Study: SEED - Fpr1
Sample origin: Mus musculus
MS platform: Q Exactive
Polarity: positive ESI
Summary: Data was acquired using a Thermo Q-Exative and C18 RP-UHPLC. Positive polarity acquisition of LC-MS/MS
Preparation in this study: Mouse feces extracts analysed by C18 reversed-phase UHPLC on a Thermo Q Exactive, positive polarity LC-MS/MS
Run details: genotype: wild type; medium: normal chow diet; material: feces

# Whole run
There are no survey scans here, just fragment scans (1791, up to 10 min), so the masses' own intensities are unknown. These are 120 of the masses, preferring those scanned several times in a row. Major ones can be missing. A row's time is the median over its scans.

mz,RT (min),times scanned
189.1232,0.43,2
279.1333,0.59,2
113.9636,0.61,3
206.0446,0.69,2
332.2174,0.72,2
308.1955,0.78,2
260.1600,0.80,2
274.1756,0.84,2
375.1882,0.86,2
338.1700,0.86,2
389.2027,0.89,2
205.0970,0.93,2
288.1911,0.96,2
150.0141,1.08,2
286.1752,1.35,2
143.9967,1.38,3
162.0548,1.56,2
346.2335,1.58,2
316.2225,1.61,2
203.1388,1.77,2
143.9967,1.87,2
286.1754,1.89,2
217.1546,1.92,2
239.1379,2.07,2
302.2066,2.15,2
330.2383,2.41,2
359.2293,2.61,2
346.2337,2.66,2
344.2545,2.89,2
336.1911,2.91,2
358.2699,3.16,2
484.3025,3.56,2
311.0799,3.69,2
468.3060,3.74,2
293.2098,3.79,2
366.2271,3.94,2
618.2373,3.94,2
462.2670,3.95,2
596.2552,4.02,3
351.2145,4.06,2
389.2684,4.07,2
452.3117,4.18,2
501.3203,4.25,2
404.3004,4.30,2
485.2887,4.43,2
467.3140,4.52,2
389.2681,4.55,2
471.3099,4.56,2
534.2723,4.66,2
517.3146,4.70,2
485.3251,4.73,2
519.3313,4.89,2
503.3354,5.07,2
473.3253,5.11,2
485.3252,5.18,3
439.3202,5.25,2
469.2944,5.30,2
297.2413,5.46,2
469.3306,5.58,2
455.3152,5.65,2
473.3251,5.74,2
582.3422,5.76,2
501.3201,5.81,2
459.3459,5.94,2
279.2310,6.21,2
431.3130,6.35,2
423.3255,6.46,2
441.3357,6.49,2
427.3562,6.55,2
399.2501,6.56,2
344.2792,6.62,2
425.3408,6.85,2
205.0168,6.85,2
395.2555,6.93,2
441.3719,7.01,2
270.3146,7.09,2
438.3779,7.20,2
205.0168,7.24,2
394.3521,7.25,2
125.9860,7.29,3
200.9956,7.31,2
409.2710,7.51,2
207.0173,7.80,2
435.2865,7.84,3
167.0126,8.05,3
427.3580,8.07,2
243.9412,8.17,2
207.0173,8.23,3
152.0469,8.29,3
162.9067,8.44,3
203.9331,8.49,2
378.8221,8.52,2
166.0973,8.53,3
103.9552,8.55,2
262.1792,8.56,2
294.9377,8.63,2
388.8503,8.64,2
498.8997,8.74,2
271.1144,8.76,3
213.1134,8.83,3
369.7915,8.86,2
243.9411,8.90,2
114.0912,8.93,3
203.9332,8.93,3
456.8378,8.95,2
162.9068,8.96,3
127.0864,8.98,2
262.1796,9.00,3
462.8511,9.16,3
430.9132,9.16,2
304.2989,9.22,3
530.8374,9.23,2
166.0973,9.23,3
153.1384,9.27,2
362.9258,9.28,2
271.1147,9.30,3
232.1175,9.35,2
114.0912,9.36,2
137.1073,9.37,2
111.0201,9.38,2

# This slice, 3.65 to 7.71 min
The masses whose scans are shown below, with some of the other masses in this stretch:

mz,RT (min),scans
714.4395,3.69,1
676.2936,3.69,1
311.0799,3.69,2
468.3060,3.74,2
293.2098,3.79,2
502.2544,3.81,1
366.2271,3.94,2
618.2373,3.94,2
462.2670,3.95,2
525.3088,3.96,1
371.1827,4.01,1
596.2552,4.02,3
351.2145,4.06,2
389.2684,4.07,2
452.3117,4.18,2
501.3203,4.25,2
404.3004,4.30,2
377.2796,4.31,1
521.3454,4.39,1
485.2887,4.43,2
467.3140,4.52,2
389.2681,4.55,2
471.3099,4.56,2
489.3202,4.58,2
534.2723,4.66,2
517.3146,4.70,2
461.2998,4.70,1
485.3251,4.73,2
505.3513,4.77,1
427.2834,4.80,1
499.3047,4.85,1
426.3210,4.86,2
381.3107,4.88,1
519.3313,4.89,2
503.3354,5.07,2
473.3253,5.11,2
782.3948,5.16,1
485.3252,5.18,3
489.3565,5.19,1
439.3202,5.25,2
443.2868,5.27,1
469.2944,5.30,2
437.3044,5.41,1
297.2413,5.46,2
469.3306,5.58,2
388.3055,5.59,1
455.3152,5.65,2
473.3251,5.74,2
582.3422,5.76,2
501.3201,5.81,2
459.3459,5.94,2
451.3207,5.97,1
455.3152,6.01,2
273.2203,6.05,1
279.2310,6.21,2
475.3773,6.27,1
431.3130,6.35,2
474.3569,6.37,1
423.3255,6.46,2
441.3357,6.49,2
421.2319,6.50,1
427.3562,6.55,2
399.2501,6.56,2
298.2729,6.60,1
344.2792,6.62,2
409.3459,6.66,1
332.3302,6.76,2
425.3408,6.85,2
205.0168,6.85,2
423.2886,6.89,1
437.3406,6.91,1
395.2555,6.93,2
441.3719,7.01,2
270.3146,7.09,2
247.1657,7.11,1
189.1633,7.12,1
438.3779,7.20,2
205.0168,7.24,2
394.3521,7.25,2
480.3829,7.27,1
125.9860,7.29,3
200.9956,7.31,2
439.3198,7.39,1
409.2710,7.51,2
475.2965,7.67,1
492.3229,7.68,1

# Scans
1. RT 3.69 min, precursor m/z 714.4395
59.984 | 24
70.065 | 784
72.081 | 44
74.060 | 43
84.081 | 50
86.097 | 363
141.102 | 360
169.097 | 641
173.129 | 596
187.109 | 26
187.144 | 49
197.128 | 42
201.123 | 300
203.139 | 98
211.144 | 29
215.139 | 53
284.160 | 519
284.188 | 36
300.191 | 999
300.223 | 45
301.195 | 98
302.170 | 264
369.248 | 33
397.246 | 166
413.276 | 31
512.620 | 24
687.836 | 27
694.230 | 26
By mass alone: 173.129 C8H17N2O2+, 169.097 C8H13N2O2+, 141.102 C7H13N2O+, 86.097 C5H12N+, 84.081 C5H10N+, 70.065 C4H8N+. No confident formula. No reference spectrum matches.

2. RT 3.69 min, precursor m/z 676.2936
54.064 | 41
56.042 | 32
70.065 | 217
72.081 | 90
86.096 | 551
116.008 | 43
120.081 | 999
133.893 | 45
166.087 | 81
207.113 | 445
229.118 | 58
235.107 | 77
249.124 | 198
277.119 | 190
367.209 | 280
Ion formula probably C35H42N5O9+. This scan alone may not settle the call.
Structure candidates for C35H41N5O9 [M+H]+, most likely first:
- NC(Cc1ccccc1)C(=O)NC(CCC(=O)O)C(=O)NC(CO)C(=O)NC(Cc1ccccc1)C(=O)NC(Cc1ccccc1)C(=O)O (in silico): 10%
- not listed: 90%
Peak assignments:
- 70.065 C4H8N+
- 72.081 C4H10N+
- 86.096 C5H12N+
- 120.081 C8H10N+
- 166.087 C9H12NO2+
- 207.113 C11H15N2O2+
- 229.118 C10H17N2O4+
- 235.107 C12H15N2O3+
- 249.124 C13H17N2O3+
- 277.119 C14H17N2O4+
- 367.209 C15H31N2O8+

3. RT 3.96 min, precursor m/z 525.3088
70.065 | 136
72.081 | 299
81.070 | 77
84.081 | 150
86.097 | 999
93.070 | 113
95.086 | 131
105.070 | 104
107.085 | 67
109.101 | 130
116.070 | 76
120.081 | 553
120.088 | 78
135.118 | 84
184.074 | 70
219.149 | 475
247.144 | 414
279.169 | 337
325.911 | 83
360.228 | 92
C29H41N4O5+; most likely C29H40N4O5 as [M+H]+. No structure assigned.
Structure candidates for C29H40N4O5 [M+H]+, most likely first:
- CC(C)CC(NC(=O)C(NC(=O)C(N)Cc1ccccc1)C(C)C)C(=O)NC(Cc1ccccc1)C(=O)O (in silico): 18%
- CCC(C)C(NC(=O)C(NC(=O)C(N)Cc1ccccc1)C(C)C)C(=O)NC(Cc1ccccc1)C(=O)O (in silico): 5%
- not listed: 77%
Peak assignments:
- 70.065 C4H8N+
- 72.081 C4H10N+
- 81.070 C6H9+
- 84.081 C5H10N+
- 86.097 C5H12N+
- 93.070 C7H9+
- 95.086 C7H11+
- 105.070 C8H9+
- 107.085 C8H11+
- 109.101 C8H13+
- 116.070 C5H10NO2+
- 120.081 C8H10N+
- 135.118 C10H15+
- 219.149 C13H19N2O+
- 247.144 C14H19N2O2+
- 279.169 C15H23N2O3+
- 360.228 C20H30N3O3+

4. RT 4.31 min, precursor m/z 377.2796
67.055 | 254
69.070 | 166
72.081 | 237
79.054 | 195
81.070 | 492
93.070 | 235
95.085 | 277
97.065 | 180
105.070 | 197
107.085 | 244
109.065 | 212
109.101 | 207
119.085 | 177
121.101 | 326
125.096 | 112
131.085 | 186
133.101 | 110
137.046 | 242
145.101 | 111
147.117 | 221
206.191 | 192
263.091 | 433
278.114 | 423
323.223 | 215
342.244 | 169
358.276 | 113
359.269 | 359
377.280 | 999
Ion formula probably C22H37N2O3+.
Peak assignments:
- 67.055 C5H7+
- 69.070 C5H9+
- 72.081 C4H10N+
- 79.054 C6H7+
- 81.070 C6H9+
- 93.070 C7H9+
- 95.085 C7H11+
- 97.065 C6H9O+
- 105.070 C8H9+
- 107.085 C8H11+
- 109.065 C7H9O+
- 109.101 C8H13+
- 119.085 C9H11+
- 121.101 C9H13+
- 125.096 C8H13O+
- 131.085 C10H11+
- 133.101 C10H13+
- 145.101 C11H13+
- 147.117 C11H15+
- 206.191 C14H24N+
- 359.269 C22H35N2O2+ (H2O lost)
- 377.280 C22H37N2O3+ precursor

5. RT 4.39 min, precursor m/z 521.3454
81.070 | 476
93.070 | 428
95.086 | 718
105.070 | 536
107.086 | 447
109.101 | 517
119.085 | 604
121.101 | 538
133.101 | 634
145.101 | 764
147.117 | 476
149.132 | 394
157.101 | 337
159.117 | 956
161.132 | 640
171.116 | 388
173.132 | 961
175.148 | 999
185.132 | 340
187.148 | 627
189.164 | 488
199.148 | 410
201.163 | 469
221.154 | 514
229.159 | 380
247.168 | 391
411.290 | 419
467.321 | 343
C30H49O7+; most likely C30H48O7 as [M+H]+. No structure assigned.
Peak assignments:
- 81.070 C6H9+
- 93.070 C7H9+
- 95.086 C7H11+
- 105.070 C8H9+
- 107.086 C8H11+
- 109.101 C8H13+
- 119.085 C9H11+
- 121.101 C9H13+
- 133.101 C10H13+
- 145.101 C11H13+
- 147.117 C11H15+
- 149.132 C11H17+
- 157.101 C12H13+
- 159.117 C12H15+
- 161.132 C12H17+
- 171.116 C13H15+
- 173.132 C13H17+
- 175.148 C13H19+
- 185.132 C14H17+
- 187.148 C14H19+
- 189.164 C14H21+
- 199.148 C15H19+
- 201.163 C15H21+
- 221.154 C14H21O2+
- 229.159 C16H21O+
- 247.168 C16H23O2+
- 411.290 C27H39O3+

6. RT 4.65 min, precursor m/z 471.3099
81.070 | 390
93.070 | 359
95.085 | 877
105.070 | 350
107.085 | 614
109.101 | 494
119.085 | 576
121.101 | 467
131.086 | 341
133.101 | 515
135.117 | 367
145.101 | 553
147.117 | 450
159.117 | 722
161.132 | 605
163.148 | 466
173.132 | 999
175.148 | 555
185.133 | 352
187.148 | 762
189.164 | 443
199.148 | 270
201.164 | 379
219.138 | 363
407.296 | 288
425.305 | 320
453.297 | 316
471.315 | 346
Level 3: related to the [M+H-H2O]+ ion of Arjungenin, CC1(C)CCC2(C(=O)O)CCC3(C)C(=CCC4C5(C)CC(O)C(O)C(C)(CO)C5CCC43C)C2C1O, with -CH4 (-16.0313 Da). Ion formula C29H43O5+. Treat the relationship as a lead only.
Peak assignments:
- 93.070 C7H9+
- 95.085 C7H11+
- 105.070 C8H9+
- 107.085 C8H11+
- 109.101 C8H13+
- 119.085 C9H11+
- 121.101 C9H13+
- 131.086 C10H11+
- 133.101 C10H13+
- 135.117 C10H15+
- 145.101 C11H13+
- 147.117 C11H15+
- 159.117 C12H15+
- 161.132 C12H17+
- 163.148 C12H19+
- 173.132 C13H17+
- 175.148 C13H19+
- 185.133 C14H17+
- 187.148 C14H19+
- 189.164 C14H21+
- 199.148 C15H19+
- 201.164 C15H21+
- 219.138 C14H19O2+
- 425.305 C28H41O3+ (CH2O2 lost)
- 471.315 C29H43O5+ precursor

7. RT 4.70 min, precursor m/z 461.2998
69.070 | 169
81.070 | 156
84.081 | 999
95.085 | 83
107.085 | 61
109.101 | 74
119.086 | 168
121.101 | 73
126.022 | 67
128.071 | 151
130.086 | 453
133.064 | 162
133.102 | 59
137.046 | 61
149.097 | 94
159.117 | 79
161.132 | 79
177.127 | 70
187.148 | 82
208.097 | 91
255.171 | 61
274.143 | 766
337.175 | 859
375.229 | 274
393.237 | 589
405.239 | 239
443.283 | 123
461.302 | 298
C26H41N2O5+; most likely C26H40N2O5 as [M+H]+. No structure assigned.
Peak assignments:
- 69.070 C5H9+
- 81.070 C6H9+
- 84.081 C5H10N+
- 95.085 C7H11+
- 107.085 C8H11+
- 109.101 C8H13+
- 119.086 C9H11+
- 121.101 C9H13+
- 128.071 C6H10NO2+
- 130.086 C6H12NO2+
- 133.064 C9H9O+
- 133.102 C10H13+
- 149.097 C10H13O+
- 159.117 C12H15+
- 161.132 C12H17+
- 177.127 C12H17O+
- 187.148 C14H19+
- 208.097 C11H14NO3+
- 255.171 C13H23N2O3+
- 274.143 C16H20NO3+
- 337.175 C17H25N2O5+
- 375.229 C21H31N2O4+ (C5H10O lost)
- 393.237 C21H33N2O5+ (C5H8 lost)
- 405.239 C22H33N2O5+ (C4H8 lost)
- 461.302 C26H41N2O5+ precursor

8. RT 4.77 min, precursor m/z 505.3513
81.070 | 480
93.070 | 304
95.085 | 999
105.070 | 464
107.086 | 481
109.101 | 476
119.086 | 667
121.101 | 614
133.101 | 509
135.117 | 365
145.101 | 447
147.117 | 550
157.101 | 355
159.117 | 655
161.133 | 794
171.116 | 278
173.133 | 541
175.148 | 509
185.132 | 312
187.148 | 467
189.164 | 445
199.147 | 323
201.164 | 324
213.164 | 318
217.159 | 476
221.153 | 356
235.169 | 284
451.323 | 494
C30H49O6+; most likely C30H48O6 as [M+H]+. No structure assigned. Class: Prenol lipids.
Structure candidates for C30H48O6 [M+H]+, most likely first:
- Myrianthic acid, CC1CCC2(C(=O)O)CCC3(C)C(=CCC4C5(C)CC(O)C(O)C(C)(CO)C5CCC43C)C2C1(C)O: 11%
- 1,2,3,19-Tetrahydroxyurs-12-en-28-oic acid, CC1CCC2(C(=O)O)CCC3(C)C(=CCC4C5(C)C(O)C(O)C(O)C(C)(C)C5CCC43C)C2C1(C)O: 3%
- not listed: 86%
Peak assignments:
- 81.070 C6H9+
- 93.070 C7H9+
- 95.085 C7H11+
- 105.070 C8H9+
- 107.086 C8H11+
- 109.101 C8H13+
- 119.086 C9H11+
- 121.101 C9H13+
- 133.101 C10H13+
- 135.117 C10H15+
- 145.101 C11H13+
- 147.117 C11H15+
- 157.101 C12H13+
- 159.117 C12H15+
- 161.133 C12H17+
- 171.116 C13H15+
- 173.133 C13H17+
- 175.148 C13H19+
- 185.132 C14H17+
- 187.148 C14H19+
- 189.164 C14H21+
- 199.147 C15H19+
- 201.164 C15H21+
- 213.164 C16H21+
- 217.159 C15H21O+
- 221.153 C14H21O2+
- 235.169 C15H23O2+

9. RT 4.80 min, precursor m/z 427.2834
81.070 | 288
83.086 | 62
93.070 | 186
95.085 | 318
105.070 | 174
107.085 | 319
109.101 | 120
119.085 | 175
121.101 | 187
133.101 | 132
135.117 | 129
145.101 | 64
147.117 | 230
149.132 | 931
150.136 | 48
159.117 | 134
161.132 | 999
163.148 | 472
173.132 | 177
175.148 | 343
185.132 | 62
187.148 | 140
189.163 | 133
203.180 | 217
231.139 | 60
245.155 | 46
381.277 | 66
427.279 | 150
Composition C27H39O4+; not identified further.
Peak assignments:
- 81.070 C6H9+
- 83.086 C6H11+
- 93.070 C7H9+
- 95.085 C7H11+
- 105.070 C8H9+
- 107.085 C8H11+
- 109.101 C8H13+
- 119.085 C9H11+
- 121.101 C9H13+
- 133.101 C10H13+
- 135.117 C10H15+
- 145.101 C11H13+
- 147.117 C11H15+
- 149.132 C11H17+
- 159.117 C12H15+
- 161.132 C12H17+
- 163.148 C12H19+
- 173.132 C13H17+
- 175.148 C13H19+
- 185.132 C14H17+
- 187.148 C14H19+
- 189.163 C14H21+
- 203.180 C15H23+
- 245.155 C16H21O2+

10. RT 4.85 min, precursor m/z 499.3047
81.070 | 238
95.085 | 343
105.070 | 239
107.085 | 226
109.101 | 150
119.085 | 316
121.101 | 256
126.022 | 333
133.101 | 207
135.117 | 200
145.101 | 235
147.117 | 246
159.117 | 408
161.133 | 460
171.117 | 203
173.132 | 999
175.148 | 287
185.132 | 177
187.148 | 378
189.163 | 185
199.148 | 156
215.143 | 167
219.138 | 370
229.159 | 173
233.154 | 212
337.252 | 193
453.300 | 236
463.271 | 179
Composition C30H43O6+; not identified further. Class: Prenol lipids.
Peak assignments:
- 81.070 C6H9+
- 95.085 C7H11+
- 105.070 C8H9+
- 107.085 C8H11+
- 109.101 C8H13+
- 119.085 C9H11+
- 121.101 C9H13+
- 133.101 C10H13+
- 135.117 C10H15+
- 145.101 C11H13+
- 147.117 C11H15+
- 159.117 C12H15+
- 161.133 C12H17+
- 171.117 C13H15+
- 173.132 C13H17+
- 175.148 C13H19+
- 185.132 C14H17+
- 187.148 C14H19+
- 189.163 C14H21+
- 199.148 C15H19+
- 215.143 C15H19O+
- 219.138 C14H19O2+
- 229.159 C16H21O+
- 233.154 C15H21O2+
- 337.252 C24H33O+
- 453.300 C29H41O4+ (CH2O2 lost)

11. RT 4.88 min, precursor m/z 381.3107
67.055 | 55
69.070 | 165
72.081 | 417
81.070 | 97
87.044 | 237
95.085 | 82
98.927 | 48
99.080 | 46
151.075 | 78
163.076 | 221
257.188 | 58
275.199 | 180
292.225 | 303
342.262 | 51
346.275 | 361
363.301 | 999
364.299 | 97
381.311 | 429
C22H41N2O3+; most likely C22H40N2O3 as [M+H]+. No structure assigned.
Peak assignments:
- 67.055 C5H7+
- 69.070 C5H9+
- 72.081 C4H10N+
- 81.070 C6H9+
- 87.044 C4H7O2+
- 95.085 C7H11+
- 99.080 C6H11O+
- 151.075 C9H11O2+
- 163.076 C10H11O2+
- 346.275 C22H36NO2+ (H2O + NH3 lost)
- 363.301 C22H39N2O2+ (H2O lost)
- 381.311 C22H41N2O3+ precursor

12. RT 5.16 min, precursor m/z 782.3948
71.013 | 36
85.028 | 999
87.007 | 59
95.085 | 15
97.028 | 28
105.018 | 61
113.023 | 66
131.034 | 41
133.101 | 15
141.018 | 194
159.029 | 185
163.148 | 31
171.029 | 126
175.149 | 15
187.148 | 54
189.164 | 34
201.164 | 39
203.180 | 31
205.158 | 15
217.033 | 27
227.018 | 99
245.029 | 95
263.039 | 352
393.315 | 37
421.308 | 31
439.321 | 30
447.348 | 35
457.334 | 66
C39H60NO15+; most likely C39H56O15 as [M+NH4]+. No structure assigned.
Peak assignments:
- 85.028 C4H5O2+
- 87.007 C3H3O3+
- 105.018 C3H5O4+
- 113.023 C5H5O3+
- 131.034 C5H7O4+
- 141.018 C6H5O4+
- 159.029 C6H7O5+
- 171.029 C7H7O5+
- 187.148 C14H19+
- 227.018 C9H7O7+
- 245.029 C9H9O8+
- 263.039 C9H11O9+

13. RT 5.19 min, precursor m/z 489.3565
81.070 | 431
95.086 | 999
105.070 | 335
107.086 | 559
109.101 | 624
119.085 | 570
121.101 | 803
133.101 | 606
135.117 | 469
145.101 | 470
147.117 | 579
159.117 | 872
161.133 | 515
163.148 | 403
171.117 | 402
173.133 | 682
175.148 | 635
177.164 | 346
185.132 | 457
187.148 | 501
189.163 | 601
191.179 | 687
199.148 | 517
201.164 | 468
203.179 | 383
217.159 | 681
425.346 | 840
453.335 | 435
C30H49O5+; most likely C30H48O5 as [M+H]+. No structure assigned.
Peak assignments:
- 81.070 C6H9+
- 95.086 C7H11+
- 105.070 C8H9+
- 107.086 C8H11+
- 109.101 C8H13+
- 119.085 C9H11+
- 121.101 C9H13+
- 133.101 C10H13+
- 135.117 C10H15+
- 145.101 C11H13+
- 147.117 C11H15+
- 159.117 C12H15+
- 161.133 C12H17+
- 163.148 C12H19+
- 171.117 C13H15+
- 173.133 C13H17+
- 175.148 C13H19+
- 177.164 C13H21+
- 185.132 C14H17+
- 187.148 C14H19+
- 189.163 C14H21+
- 191.179 C14H23+
- 199.148 C15H19+
- 201.164 C15H21+
- 203.179 C15H23+
- 217.159 C15H21O+
- 453.335 C30H45O3+ (2 H2O lost)

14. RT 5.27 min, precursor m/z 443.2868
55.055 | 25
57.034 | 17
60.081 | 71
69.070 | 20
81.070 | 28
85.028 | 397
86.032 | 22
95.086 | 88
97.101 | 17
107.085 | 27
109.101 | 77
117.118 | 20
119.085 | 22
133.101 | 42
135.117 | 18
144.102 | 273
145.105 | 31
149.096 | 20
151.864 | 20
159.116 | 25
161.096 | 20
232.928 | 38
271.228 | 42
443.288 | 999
By mass alone: 144.102 C7H14NO2+, 133.101 C10H13+, 119.085 C9H11+, 109.101 C8H13+, 107.085 C8H11+, 95.086 C7H11+, 85.028 C4H5O2+, 81.070 C6H9+, 69.070 C5H9+, 60.081 C3H10N+, 55.055 C4H7+. No confident formula. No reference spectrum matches.

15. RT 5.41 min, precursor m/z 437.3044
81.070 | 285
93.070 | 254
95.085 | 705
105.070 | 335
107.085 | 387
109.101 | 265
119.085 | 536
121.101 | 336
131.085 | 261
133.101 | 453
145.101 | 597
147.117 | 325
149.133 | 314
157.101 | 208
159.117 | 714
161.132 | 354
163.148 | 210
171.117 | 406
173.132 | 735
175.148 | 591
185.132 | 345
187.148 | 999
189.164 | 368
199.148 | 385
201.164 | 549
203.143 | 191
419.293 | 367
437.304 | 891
Composition C29H41O3+; not identified further.
Peak assignments:
- 81.070 C6H9+
- 93.070 C7H9+
- 95.085 C7H11+
- 105.070 C8H9+
- 107.085 C8H11+
- 109.101 C8H13+
- 119.085 C9H11+
- 121.101 C9H13+
- 131.085 C10H11+
- 133.101 C10H13+
- 145.101 C11H13+
- 147.117 C11H15+
- 149.133 C11H17+
- 157.101 C12H13+
- 159.117 C12H15+
- 161.132 C12H17+
- 163.148 C12H19+
- 171.117 C13H15+
- 173.132 C13H17+
- 175.148 C13H19+
- 185.132 C14H17+
- 187.148 C14H19+
- 189.164 C14H21+
- 199.148 C15H19+
- 201.164 C15H21+
- 203.143 C14H19O+
- 419.293 C29H39O2+ (H2O lost)
- 437.304 C29H41O3+ precursor

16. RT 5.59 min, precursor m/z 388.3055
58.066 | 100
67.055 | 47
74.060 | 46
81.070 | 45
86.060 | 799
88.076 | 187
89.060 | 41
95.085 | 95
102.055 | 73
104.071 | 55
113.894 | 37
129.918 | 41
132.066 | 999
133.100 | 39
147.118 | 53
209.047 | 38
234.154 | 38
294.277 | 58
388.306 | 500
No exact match. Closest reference: aminoadipic acid-C16:0, CCCCCCCCCCCCCCCC(=O)NC(CCCC(=O)O)C(=O)O ([M+H]+ 400.3057), shifted by -12.0000 (-C). That gives C21H41NO5 ([M+H]+). The formula is firmer than the structure.
Peak assignments:
- 58.066 C3H8N+
- 67.055 C5H7+
- 81.070 C6H9+
- 86.060 C4H8NO+
- 95.085 C7H11+
- 104.071 C4H10NO2+
- 132.066 C5H10NO3+
- 388.306 C21H42NO5+ precursor

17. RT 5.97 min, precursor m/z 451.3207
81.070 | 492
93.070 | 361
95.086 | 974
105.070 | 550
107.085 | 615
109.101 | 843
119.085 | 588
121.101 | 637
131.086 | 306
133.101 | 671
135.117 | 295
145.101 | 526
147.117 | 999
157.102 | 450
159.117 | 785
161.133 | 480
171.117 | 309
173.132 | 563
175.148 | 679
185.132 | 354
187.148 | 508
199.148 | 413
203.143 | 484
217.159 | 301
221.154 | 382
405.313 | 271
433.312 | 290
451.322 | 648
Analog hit: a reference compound | CC(=CCCC(C)C1CCC2(C)C3=CCC4C(C)(C)C(=O)CCC4(C)C3CCC12C)C(=O)O | [M+H-H2O]+ | delta +13.9793 | +O -H2. That gives C30H43O3+. Most simply CH2 oxidized to a carbonyl, position undetermined. The link is tentative.
Peak assignments:
- 81.070 C6H9+
- 93.070 C7H9+
- 95.086 C7H11+
- 105.070 C8H9+
- 107.085 C8H11+
- 109.101 C8H13+
- 119.085 C9H11+
- 121.101 C9H13+
- 133.101 C10H13+
- 135.117 C10H15+
- 145.101 C11H13+
- 147.117 C11H15+
- 159.117 C12H15+
- 161.133 C12H17+
- 171.117 C13H15+
- 173.132 C13H17+
- 175.148 C13H19+
- 185.132 C14H17+
- 187.148 C14H19+
- 203.143 C14H19O+
- 217.159 C15H21O+
- 451.322 C30H43O3+ precursor

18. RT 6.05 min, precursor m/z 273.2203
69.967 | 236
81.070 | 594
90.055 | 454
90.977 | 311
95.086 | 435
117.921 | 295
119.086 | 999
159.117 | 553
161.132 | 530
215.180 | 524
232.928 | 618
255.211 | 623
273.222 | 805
Composition C19H29O+; not identified further.
Peak assignments:
- 81.070 C6H9+
- 95.086 C7H11+
- 119.086 C9H11+
- 159.117 C12H15+
- 161.132 C12H17+
- 215.180 C16H23+ (C3H6O lost)
- 255.211 C19H27+ (H2O lost)
- 273.222 C19H29O+ precursor

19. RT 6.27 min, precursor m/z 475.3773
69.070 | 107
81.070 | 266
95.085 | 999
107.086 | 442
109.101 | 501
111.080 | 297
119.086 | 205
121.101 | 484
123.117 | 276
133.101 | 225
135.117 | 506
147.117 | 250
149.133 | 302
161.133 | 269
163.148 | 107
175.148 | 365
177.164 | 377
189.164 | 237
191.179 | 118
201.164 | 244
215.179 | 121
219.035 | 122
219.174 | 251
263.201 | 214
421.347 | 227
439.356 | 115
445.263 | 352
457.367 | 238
Composition C30H51O4+; not identified further. Class: Prenol lipids.
Peak assignments:
- 69.070 C5H9+
- 81.070 C6H9+
- 95.085 C7H11+
- 107.086 C8H11+
- 109.101 C8H13+
- 111.080 C7H11O+
- 119.086 C9H11+
- 121.101 C9H13+
- 123.117 C9H15+
- 133.101 C10H13+
- 135.117 C10H15+
- 147.117 C11H15+
- 149.133 C11H17+
- 161.133 C12H17+
- 163.148 C12H19+
- 175.148 C13H19+
- 177.164 C13H21+
- 189.164 C14H21+
- 191.179 C14H23+
- 201.164 C15H21+
- 215.179 C16H23+
- 219.174 C15H23O+
- 263.201 C17H27O2+
- 421.347 C30H45O+ (3 H2O lost)
- 439.356 C30H47O2+ (2 H2O lost)
- 457.367 C30H49O3+ (H2O lost)

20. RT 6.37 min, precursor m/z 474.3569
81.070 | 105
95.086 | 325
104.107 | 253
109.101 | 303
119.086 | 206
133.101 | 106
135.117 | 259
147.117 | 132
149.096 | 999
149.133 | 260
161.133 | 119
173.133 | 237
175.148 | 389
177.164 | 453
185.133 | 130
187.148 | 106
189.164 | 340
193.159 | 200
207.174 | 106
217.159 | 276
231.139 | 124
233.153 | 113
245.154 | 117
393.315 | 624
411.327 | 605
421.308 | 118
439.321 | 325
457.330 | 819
Composition C29H48NO4+; not identified further.
Peak assignments:
- 81.070 C6H9+
- 95.086 C7H11+
- 109.101 C8H13+
- 119.086 C9H11+
- 133.101 C10H13+
- 135.117 C10H15+
- 147.117 C11H15+
- 149.096 C10H13O+
- 149.133 C11H17+
- 161.133 C12H17+
- 173.133 C13H17+
- 175.148 C13H19+
- 177.164 C13H21+
- 185.133 C14H17+
- 187.148 C14H19+
- 189.164 C14H21+
- 193.159 C13H21O+
- 207.174 C14H23O+
- 217.159 C15H21O+
- 231.139 C15H19O2+
- 233.153 C15H21O2+
- 245.154 C16H21O2+
- 393.315 C28H41O+
- 411.327 C28H43O2+ (CH5NO2 lost)
- 439.321 C29H43O3+ (H2O + NH3 lost)
- 457.330 C29H45O4+ (NH3 lost)

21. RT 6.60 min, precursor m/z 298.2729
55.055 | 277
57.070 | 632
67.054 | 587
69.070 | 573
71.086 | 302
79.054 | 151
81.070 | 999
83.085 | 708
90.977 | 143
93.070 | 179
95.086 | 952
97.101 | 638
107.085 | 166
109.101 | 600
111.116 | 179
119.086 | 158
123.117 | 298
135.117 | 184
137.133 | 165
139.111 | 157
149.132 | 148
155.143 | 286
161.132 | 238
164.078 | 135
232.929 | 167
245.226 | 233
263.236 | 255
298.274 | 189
Composition C18H36NO2+; not identified further.
Peak assignments:
- 55.055 C4H7+
- 57.070 C4H9+
- 67.054 C5H7+
- 69.070 C5H9+
- 71.086 C5H11+
- 79.054 C6H7+
- 81.070 C6H9+
- 83.085 C6H11+
- 93.070 C7H9+
- 95.086 C7H11+
- 97.101 C7H13+
- 107.085 C8H11+
- 109.101 C8H13+
- 111.116 C8H15+
- 119.086 C9H11+
- 123.117 C9H15+
- 135.117 C10H15+
- 137.133 C10H17+
- 149.132 C11H17+
- 155.143 C10H19O+
- 161.132 C12H17+
- 245.226 C18H29+ (2 H2O + NH3 lost)
- 263.236 C18H31O+ (H2O + NH3 lost)
- 298.274 C18H36NO2+ precursor

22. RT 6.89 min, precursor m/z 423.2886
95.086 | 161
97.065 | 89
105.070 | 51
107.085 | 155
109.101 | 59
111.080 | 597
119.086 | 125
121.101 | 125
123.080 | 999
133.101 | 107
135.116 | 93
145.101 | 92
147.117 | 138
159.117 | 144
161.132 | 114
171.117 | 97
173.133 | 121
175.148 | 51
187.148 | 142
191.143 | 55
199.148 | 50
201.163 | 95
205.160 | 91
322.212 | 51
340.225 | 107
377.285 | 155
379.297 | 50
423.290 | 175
Composition C28H39O3+; not identified further.
Peak assignments:
- 95.086 C7H11+
- 97.065 C6H9O+
- 105.070 C8H9+
- 107.085 C8H11+
- 109.101 C8H13+
- 111.080 C7H11O+
- 119.086 C9H11+
- 121.101 C9H13+
- 123.080 C8H11O+
- 133.101 C10H13+
- 135.116 C10H15+
- 145.101 C11H13+
- 147.117 C11H15+
- 159.117 C12H15+
- 161.132 C12H17+
- 171.117 C13H15+
- 173.133 C13H17+
- 175.148 C13H19+
- 187.148 C14H19+
- 191.143 C13H19O+
- 199.148 C15H19+
- 201.163 C15H21+
- 377.285 C27H37O+ (CH2O2 lost)
- 423.290 C28H39O3+ precursor

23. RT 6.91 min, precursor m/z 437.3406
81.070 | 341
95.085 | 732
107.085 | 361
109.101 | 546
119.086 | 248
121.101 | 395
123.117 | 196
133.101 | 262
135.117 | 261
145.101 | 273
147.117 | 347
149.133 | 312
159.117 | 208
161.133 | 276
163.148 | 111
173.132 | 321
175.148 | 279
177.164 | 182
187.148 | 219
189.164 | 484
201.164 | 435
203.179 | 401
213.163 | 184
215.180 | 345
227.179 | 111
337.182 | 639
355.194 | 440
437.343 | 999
Composition C30H45O2+; not identified further.
Peak assignments:
- 81.070 C6H9+
- 95.085 C7H11+
- 107.085 C8H11+
- 109.101 C8H13+
- 119.086 C9H11+
- 121.101 C9H13+
- 123.117 C9H15+
- 133.101 C10H13+
- 135.117 C10H15+
- 145.101 C11H13+
- 147.117 C11H15+
- 149.133 C11H17+
- 159.117 C12H15+
- 161.133 C12H17+
- 163.148 C12H19+
- 173.132 C13H17+
- 175.148 C13H19+
- 177.164 C13H21+
- 187.148 C14H19+
- 189.164 C14H21+
- 201.164 C15H21+
- 203.179 C15H23+
- 213.163 C16H21+
- 227.179 C17H23+
- 437.343 C30H45O2+ precursor

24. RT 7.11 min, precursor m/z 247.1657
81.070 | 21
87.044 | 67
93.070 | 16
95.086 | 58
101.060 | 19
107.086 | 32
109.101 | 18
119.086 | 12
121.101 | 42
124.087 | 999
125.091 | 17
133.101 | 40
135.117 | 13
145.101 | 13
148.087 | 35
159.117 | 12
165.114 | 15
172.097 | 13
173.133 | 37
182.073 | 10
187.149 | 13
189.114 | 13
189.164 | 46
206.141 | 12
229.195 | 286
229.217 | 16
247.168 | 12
Possibly a dimer of the ion at 124.087. By mass alone: 124.087 C6H10N3+, 95.086 C7H11+, 87.044 C4H7O2+. No confident formula. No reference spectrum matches.

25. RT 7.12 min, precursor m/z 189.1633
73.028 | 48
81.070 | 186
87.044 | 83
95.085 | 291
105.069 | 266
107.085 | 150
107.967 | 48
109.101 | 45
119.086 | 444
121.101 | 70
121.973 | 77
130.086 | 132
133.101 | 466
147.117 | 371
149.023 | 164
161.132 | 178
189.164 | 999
Composition C14H21+; not identified further.
Peak assignments:
- 81.070 C6H9+
- 95.085 C7H11+ (C7H10 lost)
- 105.069 C8H9+ (C6H12 lost)
- 107.085 C8H11+ (C6H10 lost)
- 109.101 C8H13+ (C6H8 lost)
- 119.086 C9H11+ (C5H10 lost)
- 121.101 C9H13+ (C5H8 lost)
- 133.101 C10H13+ (C4H8 lost)
- 147.117 C11H15+ (C3H6 lost)
- 161.132 C12H17+ (C2H4 lost)
- 189.164 C14H21+ precursor

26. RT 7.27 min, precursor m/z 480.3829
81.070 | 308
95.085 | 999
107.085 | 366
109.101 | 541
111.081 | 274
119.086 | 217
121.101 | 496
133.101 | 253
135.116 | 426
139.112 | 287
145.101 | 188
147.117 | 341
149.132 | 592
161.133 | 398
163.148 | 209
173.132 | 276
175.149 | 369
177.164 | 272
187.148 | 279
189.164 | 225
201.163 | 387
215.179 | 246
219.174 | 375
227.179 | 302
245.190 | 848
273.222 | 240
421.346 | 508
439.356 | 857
Ion formula probably C32H50NO2+.
Peak assignments:
- 81.070 C6H9+
- 95.085 C7H11+
- 107.085 C8H11+
- 109.101 C8H13+
- 111.081 C7H11O+
- 119.086 C9H11+
- 121.101 C9H13+
- 133.101 C10H13+
- 135.116 C10H15+
- 139.112 C9H15O+
- 145.101 C11H13+
- 147.117 C11H15+
- 149.132 C11H17+
- 161.133 C12H17+
- 163.148 C12H19+
- 173.132 C13H17+
- 175.149 C13H19+
- 177.164 C13H21+
- 187.148 C14H19+
- 189.164 C14H21+
- 201.163 C15H21+
- 215.179 C16H23+
- 219.174 C15H23O+
- 227.179 C17H23+
- 245.190 C17H25O+
- 273.222 C19H29O+
- 421.346 C30H45O+ (C2H5NO lost)
- 439.356 C30H47O2+ (C2H3N lost)

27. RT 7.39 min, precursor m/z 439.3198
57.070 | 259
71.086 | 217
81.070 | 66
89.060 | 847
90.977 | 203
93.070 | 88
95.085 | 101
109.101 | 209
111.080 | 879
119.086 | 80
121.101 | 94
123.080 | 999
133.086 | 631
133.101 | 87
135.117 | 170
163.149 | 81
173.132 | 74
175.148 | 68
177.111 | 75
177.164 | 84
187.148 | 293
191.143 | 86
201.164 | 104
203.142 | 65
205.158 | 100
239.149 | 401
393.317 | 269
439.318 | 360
By mass alone: 173.132 C13H17+, 163.149 C12H19+, 135.117 C10H15+, 133.101 C10H13+, 133.086 C6H13O3+, 123.080 C8H11O+, 121.101 C9H13+, 119.086 C9H11+, 111.080 C7H11O+, 109.101 C8H13+, 95.085 C7H11+, 93.070 C7H9+, 89.060 C4H9O2+, 81.070 C6H9+, 71.086 C5H11+, 57.070 C4H9+. No confident formula. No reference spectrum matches.

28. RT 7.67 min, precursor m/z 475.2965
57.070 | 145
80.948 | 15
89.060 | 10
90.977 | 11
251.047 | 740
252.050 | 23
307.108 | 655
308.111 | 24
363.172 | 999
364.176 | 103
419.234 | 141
C28H44O4P+; most likely C28H43O4P as [M+H]+. No structure assigned. Class: Organic phosphoric acids and derivatives.
Peak assignments:
- 57.070 C4H9+
- 251.047 C12H12O4P+
- 307.108 C16H20O4P+
- 363.172 C20H28O4P+
- 419.234 C24H36O4P+ (C4H8 lost)

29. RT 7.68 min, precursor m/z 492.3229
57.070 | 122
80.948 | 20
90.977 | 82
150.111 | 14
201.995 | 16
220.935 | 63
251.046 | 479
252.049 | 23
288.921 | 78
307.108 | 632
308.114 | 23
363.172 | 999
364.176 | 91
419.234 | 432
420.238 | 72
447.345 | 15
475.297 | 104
Elutes with scan 28, and together they fit one molecule, C28H43O4P, as [M+H]+ there and [M+NH4]+ here. [M+NH4]+ of C28H43O4P; best candidate, uncertain: bis(2,4-ditert-butylphenyl) hydrogen phosphate, CC(C)(C)c1ccc(OP(=O)(O)Oc2ccc(C(C)(C)C)cc2C(C)(C)C)c(C(C)(C)C)c1. Class: Organic phosphoric acids and derivatives.
Structure candidates for C28H43O4P [M+NH4]+, most likely first:
- bis(2,4-ditert-butylphenyl) hydrogen phosphate, CC(C)(C)c1ccc(OP(=O)(O)Oc2ccc(C(C)(C)C)cc2C(C)(C)C)c(C(C)(C)C)c1: 64%
- bis(2,6-ditert-butylphenyl) hydrogen phosphate, CC(C)(C)c1cccc(C(C)(C)C)c1OP(=O)(O)Oc1c(C(C)(C)C)cccc1C(C)(C)C: 4%
- bis(3,5-ditert-butylphenyl) hydrogen phosphate, CC(C)(C)c1cc(OP(=O)(O)Oc2cc(C(C)(C)C)cc(C(C)(C)C)c2)cc(C(C)(C)C)c1: 3%
- not listed: 29%
Peak assignments:
- 57.070 C4H9+
- 251.046 C12H12O4P+
- 307.108 C16H20O4P+
- 363.172 C20H28O4P+
- 419.234 C24H36O4P+ (C4H11N lost)
- 475.297 C28H44O4P+ (NH3 lost)

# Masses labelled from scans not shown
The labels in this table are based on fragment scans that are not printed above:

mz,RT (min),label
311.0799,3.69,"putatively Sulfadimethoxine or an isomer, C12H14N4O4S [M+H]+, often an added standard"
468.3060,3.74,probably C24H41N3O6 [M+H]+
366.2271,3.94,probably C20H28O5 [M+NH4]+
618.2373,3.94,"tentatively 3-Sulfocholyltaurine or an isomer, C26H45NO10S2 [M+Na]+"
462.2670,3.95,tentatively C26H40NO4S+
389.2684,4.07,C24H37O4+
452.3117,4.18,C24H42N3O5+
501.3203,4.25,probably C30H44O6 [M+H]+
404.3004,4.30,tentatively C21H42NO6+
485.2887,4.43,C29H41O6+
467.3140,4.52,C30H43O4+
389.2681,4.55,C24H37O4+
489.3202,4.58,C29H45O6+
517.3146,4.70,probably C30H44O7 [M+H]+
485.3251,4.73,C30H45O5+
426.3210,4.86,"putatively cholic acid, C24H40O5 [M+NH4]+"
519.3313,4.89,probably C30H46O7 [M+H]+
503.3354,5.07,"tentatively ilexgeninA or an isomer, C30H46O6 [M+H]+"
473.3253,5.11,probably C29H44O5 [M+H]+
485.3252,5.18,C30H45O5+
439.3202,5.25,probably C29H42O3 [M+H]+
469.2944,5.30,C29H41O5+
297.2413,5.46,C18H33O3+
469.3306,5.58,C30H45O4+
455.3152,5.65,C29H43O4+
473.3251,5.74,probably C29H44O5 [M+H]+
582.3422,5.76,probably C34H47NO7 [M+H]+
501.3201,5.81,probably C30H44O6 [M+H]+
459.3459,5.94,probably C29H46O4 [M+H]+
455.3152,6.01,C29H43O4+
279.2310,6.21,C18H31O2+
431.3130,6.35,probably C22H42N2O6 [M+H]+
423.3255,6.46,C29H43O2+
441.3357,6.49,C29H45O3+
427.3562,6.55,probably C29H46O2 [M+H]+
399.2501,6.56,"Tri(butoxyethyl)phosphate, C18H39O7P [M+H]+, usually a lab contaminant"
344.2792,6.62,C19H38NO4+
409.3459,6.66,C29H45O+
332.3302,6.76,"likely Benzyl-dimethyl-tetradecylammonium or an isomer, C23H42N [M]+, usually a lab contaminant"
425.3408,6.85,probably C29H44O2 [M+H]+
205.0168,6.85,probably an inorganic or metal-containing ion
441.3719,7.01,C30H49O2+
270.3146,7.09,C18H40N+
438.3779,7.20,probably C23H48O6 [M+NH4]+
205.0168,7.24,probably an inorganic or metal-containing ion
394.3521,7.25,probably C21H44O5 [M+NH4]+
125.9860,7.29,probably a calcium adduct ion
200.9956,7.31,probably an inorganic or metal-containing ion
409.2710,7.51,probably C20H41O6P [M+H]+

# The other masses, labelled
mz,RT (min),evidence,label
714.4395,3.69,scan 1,unassigned
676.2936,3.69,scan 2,tentatively C35H42N5O9+
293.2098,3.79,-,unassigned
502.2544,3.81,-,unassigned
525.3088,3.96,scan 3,probably C29H40N4O5 [M+H]+
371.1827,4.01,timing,probably [M+Na]+ of the molecule that gives 366.2271 (C20H28O5)
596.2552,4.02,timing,probably [M+H]+ of the molecule that gives 618.2373 (tentatively 3-Sulfocholyltaurine or an isomer)
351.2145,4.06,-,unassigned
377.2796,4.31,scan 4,tentatively C22H37N2O3+
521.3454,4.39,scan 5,probably C30H48O7 [M+H]+
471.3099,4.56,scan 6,C29H43O5+
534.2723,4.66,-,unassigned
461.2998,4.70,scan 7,probably C26H40N2O5 [M+H]+
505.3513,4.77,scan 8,probably C30H48O6 [M+H]+
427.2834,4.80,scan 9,C27H39O4+
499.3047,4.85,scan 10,C30H43O6+
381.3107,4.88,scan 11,probably C22H40N2O3 [M+H]+
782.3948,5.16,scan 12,probably C39H56O15 [M+NH4]+
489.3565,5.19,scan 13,probably C30H48O5 [M+H]+
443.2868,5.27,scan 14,unassigned
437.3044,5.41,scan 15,C29H41O3+
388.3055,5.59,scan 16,probably C21H41NO5 [M+H]+
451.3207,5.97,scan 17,C30H43O3+
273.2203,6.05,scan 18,C19H29O+
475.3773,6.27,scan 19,C30H51O4+
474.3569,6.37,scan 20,C29H48NO4+
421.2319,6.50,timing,"probably [M+Na]+ of the molecule that gives 399.2501 (Tri(butoxyethyl)phosphate), usually a lab contaminant"
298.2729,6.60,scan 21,C18H36NO2+
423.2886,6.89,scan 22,C28H39O3+
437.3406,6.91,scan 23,C30H45O2+
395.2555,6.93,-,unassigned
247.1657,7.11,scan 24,unassigned
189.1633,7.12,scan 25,C14H21+
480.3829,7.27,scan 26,tentatively C32H50NO2+
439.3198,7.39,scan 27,unassigned
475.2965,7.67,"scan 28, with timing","probably [M+H]+ of the molecule that gives 492.3229 (C28H43O4P), usually a lab contaminant"
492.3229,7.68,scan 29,"tentatively bis(2,4-ditert-butylphenyl) hydrogen phosphate, C28H43O4P [M+NH4]+, usually a lab contaminant"

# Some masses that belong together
- At 3.94 min, 2 masses probably come from one molecule, C20H28O5: 366.2271 [M+NH4]+ and 371.1827 [M+Na]+.
- At 3.94 min, 2 masses probably come from one molecule, tentatively 3-Sulfocholyltaurine or an isomer (C26H45NO10S2): 618.2373 [M+Na]+ and 596.2552 [M+H]+.
- At 6.56 min, 2 masses probably come from one molecule, Tri(butoxyethyl)phosphate (C18H39O7P), usually a lab contaminant: 399.2501 [M+H]+ and 421.2319 [M+Na]+.
- At 7.68 min, 2 masses probably come from one molecule, tentatively bis(2,4-ditert-butylphenyl) hydrogen phosphate (C28H43O4P), usually a lab contaminant: 492.3229 [M+NH4]+ and 475.2965 [M+H]+.